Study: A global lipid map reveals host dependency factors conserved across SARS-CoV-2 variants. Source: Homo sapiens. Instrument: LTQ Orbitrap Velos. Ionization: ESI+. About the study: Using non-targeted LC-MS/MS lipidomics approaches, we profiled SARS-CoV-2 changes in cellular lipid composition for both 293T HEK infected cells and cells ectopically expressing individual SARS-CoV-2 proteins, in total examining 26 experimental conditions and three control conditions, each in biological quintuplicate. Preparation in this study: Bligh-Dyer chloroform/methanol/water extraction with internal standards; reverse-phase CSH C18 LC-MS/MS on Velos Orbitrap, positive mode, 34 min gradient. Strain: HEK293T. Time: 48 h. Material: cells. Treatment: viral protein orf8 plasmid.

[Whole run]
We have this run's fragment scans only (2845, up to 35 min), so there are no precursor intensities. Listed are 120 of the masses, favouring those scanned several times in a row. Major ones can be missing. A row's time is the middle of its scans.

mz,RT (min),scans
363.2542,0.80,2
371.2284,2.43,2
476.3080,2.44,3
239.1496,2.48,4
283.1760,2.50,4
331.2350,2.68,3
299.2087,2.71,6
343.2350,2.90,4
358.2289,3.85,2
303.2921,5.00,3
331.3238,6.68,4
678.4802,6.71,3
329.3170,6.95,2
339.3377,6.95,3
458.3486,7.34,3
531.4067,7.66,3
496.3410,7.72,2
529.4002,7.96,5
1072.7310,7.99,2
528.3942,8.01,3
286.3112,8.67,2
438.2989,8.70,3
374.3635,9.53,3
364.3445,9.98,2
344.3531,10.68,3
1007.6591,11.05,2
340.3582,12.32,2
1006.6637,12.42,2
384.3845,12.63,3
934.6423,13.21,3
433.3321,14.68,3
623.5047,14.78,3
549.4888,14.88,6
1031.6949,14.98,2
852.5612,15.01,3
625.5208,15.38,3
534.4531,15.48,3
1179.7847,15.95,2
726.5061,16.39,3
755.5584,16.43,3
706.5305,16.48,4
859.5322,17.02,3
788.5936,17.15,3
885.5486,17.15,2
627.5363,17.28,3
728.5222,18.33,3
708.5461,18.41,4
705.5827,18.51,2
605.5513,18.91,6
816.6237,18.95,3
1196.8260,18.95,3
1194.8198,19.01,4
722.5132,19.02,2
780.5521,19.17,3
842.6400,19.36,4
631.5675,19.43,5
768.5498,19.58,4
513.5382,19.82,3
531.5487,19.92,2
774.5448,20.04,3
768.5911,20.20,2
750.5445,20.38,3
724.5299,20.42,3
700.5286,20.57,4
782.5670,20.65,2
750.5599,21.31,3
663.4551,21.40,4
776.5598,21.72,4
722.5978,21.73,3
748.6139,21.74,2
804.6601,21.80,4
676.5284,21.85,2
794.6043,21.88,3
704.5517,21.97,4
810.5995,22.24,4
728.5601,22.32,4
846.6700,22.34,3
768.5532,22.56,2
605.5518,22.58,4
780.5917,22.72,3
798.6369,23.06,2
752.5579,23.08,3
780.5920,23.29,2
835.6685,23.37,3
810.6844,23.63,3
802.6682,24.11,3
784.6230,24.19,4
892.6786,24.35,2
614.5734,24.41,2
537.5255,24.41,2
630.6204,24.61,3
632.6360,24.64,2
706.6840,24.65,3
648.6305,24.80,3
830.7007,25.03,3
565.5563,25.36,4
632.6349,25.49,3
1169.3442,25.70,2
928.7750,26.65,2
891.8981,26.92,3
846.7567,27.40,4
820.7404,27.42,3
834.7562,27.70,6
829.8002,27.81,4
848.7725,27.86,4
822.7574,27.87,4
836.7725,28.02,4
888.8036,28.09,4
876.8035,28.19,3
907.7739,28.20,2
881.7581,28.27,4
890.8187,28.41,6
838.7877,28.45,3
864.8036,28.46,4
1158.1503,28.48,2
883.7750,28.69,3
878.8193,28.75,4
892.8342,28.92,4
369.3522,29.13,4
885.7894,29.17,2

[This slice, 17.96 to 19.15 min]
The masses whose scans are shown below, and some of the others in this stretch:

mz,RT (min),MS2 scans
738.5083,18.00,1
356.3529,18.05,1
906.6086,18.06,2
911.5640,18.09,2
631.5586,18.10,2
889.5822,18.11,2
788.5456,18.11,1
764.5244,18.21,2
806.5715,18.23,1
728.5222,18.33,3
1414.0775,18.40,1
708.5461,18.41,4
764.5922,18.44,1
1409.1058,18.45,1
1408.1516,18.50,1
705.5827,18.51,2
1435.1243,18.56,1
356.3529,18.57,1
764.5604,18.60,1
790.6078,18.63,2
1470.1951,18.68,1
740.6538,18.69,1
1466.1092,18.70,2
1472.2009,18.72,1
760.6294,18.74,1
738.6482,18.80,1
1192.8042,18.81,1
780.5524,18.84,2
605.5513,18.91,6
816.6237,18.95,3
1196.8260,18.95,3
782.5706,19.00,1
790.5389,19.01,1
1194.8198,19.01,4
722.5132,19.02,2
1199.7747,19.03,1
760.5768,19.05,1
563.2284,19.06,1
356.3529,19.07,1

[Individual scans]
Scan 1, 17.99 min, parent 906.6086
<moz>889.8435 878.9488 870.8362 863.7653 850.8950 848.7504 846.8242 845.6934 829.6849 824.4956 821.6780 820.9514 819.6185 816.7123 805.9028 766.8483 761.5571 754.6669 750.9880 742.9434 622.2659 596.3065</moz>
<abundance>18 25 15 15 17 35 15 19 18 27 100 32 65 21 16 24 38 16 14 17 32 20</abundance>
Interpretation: Ion formula probably C47H89NO13P+. Much of the strong signal is not assigned to this ion.

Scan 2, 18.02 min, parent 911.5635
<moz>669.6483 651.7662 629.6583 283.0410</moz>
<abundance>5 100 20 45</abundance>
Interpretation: Ion formula probably C47H85NaO13P+. A better scan would help confirm this. Much of the strong signal is not assigned to this ion.

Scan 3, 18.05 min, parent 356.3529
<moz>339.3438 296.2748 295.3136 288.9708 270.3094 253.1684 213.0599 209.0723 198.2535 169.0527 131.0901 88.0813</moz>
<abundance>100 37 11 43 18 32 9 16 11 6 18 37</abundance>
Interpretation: Ion formula probably C22H46NO2+. Much of the strong signal is not assigned to this ion.

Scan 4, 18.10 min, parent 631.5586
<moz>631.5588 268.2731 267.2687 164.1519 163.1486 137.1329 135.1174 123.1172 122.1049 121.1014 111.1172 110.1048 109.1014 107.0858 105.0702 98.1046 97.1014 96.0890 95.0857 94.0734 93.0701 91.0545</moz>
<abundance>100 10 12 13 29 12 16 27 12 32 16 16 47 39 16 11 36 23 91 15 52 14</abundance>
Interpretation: By mass alone: 163.1486 C12H19+, 137.1329 C10H17+, 135.1174 C10H15+, 123.1172 C9H15+, 121.1014 C9H13+, 111.1172 C8H15+, 109.1014 C8H13+, 107.0858 C8H11+, 105.0702 C8H9+, 97.1014 C7H13+, 95.0857 C7H11+, 93.0701 C7H9+, 91.0545 C7H7+. Commonly read as 91.0545 (benzyl or tropylium), though other structures fit.

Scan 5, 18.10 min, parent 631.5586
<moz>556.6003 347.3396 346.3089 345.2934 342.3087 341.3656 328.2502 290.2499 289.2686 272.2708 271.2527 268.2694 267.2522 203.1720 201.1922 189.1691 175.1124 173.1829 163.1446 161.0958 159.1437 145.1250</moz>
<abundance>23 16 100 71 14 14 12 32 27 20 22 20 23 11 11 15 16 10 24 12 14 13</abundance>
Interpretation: By mass alone: 163.1446 C7H19N2O2+.

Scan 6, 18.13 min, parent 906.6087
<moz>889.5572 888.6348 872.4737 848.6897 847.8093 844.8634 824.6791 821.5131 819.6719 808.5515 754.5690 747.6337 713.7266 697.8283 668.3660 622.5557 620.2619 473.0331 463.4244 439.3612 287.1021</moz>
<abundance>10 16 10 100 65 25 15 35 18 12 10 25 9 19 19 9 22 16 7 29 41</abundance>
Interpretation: Ion formula probably C47H89NO13P+. A better scan would help confirm this. Much of the strong signal is not assigned to this ion.

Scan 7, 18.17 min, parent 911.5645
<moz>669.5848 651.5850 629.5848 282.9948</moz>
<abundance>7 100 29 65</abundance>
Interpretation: Ion C47H85NaO13P+, likely [M+Na]+ of C47H85O13P; structure open. A better scan would help confirm this. Estimated probability 0.76.
Peaks:
  629.5848: C40H78NaO3+
  669.5848: C44H77O4+

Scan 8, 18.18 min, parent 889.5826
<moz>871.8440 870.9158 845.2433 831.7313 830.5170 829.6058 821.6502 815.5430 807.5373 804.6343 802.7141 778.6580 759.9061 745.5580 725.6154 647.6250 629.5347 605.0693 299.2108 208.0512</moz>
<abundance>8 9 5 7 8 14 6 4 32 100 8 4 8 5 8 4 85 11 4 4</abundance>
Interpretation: Elutes with scan 7, and together they fit one molecule, C47H85O13P, as [M+Na]+ there and [M+H]+ here. That would make the ion C47H86O13P+.

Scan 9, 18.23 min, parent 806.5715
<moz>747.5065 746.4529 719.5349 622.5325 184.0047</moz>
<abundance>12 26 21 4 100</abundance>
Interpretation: Ion formula probably C46H81NO8P+.

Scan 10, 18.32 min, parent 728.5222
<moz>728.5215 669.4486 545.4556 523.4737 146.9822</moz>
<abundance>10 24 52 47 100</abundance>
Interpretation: Ion C38H76NNaO8P+, likely [M+Na]+ of C38H76NO8P; structure open. Estimated probability 0.90.
Peaks:
  146.9822: C2H5NaO4P+
  523.4737: C33H63O4+
  545.4556: C33H62NaO4+
  669.4486: C35H67NaO8P+ loss of C3H9N
  728.5215: precursor

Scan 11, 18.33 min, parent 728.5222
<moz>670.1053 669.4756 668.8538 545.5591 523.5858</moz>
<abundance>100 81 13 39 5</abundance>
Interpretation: The ion is C38H76NNaO8P+. A better scan would help confirm this.

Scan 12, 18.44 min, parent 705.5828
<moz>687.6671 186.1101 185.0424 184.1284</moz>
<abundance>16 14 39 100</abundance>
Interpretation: Ion formula probably C47H77O4+. A better scan would help confirm this. Much of the strong signal is not assigned to this ion.

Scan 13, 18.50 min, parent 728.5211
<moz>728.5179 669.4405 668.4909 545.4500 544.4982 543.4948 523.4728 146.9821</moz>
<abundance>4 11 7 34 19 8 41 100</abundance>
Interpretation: Ion C38H76NNaO8P+, likely [M+Na]+ of C38H76NO8P; structure open. Estimated probability 0.89.
Peaks:
  146.9821: C2H5NaO4P+
  523.4728: C33H63O4+
  728.5179: precursor

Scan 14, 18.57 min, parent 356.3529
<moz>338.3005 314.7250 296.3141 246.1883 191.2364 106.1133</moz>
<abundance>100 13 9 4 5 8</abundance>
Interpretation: The ion is C22H46NO2+. Much of the strong signal is not assigned to this ion.

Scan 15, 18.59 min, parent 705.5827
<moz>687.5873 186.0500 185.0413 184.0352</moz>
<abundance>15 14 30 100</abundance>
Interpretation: Ion formula probably C47H77O4+. A better scan would help confirm this. Much of the strong signal is not assigned to this ion.

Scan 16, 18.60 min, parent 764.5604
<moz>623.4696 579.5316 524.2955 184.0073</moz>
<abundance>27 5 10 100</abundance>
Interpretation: Ion formula probably C44H79NO7P+. A better scan would help confirm this. Estimated probability 0.72.
Peaks:
  623.4696: C36H66NO5P+•

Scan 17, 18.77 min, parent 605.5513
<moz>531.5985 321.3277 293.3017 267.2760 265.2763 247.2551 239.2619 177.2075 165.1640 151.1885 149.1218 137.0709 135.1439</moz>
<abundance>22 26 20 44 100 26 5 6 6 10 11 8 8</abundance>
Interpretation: Ion formula probably C39H73O4+. A better scan would help confirm this. Much of the strong signal is not assigned to this ion.

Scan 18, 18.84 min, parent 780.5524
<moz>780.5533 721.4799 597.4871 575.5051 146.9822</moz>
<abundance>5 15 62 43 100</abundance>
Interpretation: Ion C42H80NNaO8P+, likely [M+Na]+ of C42H80NO8P; structure open. Estimated probability 0.83.
Peaks:
  146.9822: C2H5NaO4P+
  575.5051: C37H67O4+
  721.4799: C39H71NaO8P+ loss of C3H9N
  780.5533: precursor

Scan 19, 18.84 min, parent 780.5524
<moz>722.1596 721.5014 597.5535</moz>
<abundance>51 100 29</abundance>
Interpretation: Likely the lipid PC 34:2 (C42H80NO8P, [M+Na]+). A better scan would help confirm this. Estimated probability 0.75.
Peaks:
  721.5014: C39H73NNaO7P+•

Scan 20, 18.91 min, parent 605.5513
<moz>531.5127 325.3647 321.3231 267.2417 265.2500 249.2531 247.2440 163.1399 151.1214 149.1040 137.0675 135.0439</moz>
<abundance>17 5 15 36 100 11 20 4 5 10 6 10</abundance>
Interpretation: Ion formula probably C39H73O4+.

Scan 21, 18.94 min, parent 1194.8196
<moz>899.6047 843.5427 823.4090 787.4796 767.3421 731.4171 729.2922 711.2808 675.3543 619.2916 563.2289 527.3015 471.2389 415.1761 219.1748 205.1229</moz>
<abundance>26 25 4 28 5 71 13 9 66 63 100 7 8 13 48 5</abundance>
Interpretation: Ion formula probably C73H112NO12+. Estimated probability 0.35.
Peaks:
  205.1229: C13H17O2+
  219.1748: C15H23O+
  415.1761: C23H27O7+
  471.2389: C27H35O7+
  675.3543: C40H51O9+
  729.2922: C41H45O12+
  731.4171: C44H59O9+
  787.4796: C48H67O9+
  843.5427: C52H75O9+
  899.6047: C56H83O9+

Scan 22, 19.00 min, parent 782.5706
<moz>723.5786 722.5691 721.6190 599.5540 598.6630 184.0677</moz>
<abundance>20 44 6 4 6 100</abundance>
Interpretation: The ion is C44H81NO8P+. Much of the strong signal is not assigned to this ion.

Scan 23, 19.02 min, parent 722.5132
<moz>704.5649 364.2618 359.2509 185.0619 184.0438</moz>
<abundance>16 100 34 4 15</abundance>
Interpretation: Ion C41H73NO7P+, likely [M+H]+ of C41H72NO7P; structure open. Estimated probability 0.81. Likely class: Glycerophospholipids.
Peaks:
  364.2618: C18H39NO4P+

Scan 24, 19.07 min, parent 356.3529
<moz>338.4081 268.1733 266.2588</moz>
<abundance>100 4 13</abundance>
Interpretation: Ion formula probably C22H46NO2+. Much of the strong signal is not assigned to this ion.

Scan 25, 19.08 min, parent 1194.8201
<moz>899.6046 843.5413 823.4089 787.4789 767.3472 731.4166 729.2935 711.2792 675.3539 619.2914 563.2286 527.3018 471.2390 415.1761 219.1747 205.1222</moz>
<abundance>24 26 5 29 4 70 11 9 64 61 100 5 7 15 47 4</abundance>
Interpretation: Ion formula probably C73H112NO12+. Estimated probability 0.35.
Peaks:
  205.1222: C13H17O2+
  219.1747: C15H23O+
  415.1761: C23H27O7+
  471.2390: C27H35O7+
  675.3539: C40H51O9+
  729.2935: C41H45O12+
  731.4166: C44H59O9+
  787.4789: C48H67O9+
  843.5413: C52H75O9+
  899.6046: C56H83O9+

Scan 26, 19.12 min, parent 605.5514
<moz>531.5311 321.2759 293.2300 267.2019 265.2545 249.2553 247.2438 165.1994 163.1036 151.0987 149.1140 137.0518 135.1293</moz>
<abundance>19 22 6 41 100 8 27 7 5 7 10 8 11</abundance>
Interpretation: The ion is C39H73O4+.

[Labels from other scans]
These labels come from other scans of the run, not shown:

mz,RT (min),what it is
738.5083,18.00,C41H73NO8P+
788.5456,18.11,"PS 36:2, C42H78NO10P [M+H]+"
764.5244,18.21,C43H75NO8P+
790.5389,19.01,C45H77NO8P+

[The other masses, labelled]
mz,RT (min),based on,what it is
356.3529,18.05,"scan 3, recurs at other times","tentatively C22H46NO2+ (the spectrum may be mixed) (perhaps background, or a peak's tail)"
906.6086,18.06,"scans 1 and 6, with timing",probably [M+NH4]+ of the molecule that gives 911.5640 (C47H85O13P)
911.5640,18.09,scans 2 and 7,probably C47H85O13P [M+Na]+
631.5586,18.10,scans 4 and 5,unknown
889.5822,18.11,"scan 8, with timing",probably [M+H]+ of the molecule that gives 911.5640 (C47H85O13P)
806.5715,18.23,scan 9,tentatively C46H81NO8P+
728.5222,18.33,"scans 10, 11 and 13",probably C38H76NO8P [M+Na]+
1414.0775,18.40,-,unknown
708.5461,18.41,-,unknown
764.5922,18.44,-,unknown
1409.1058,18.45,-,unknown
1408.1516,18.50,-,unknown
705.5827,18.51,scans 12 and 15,tentatively C47H77O4+ (the spectrum may be mixed)
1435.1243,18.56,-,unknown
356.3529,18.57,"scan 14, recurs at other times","probably C22H46NO2+ (the spectrum may be mixed) (perhaps background, or a peak's tail)"
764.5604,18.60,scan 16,tentatively C44H79NO7P+
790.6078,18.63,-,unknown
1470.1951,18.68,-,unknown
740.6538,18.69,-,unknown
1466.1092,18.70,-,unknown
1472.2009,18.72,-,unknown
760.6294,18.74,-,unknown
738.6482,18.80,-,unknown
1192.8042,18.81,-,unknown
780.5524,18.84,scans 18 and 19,"likely PC 34:2, C42H80NO8P [M+Na]+"
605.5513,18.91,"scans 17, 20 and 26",tentatively C39H73O4+ (the spectrum may be mixed)
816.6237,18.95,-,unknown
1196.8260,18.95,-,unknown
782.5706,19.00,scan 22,probably C44H81NO8P+ (the spectrum may be mixed)
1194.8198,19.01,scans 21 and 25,tentatively C73H112NO12+
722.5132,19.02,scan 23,probably C41H72NO7P [M+H]+
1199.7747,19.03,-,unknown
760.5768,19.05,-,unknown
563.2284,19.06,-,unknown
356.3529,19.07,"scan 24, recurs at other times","tentatively C22H46NO2+ (the spectrum may be mixed) (perhaps background, or a peak's tail)"

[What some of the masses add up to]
- At 18.09 min, 3 masses probably come from one molecule, C47H85O13P: 911.5640 [M+Na]+, 889.5822 [M+H]+ and 906.6086 [M+NH4]+.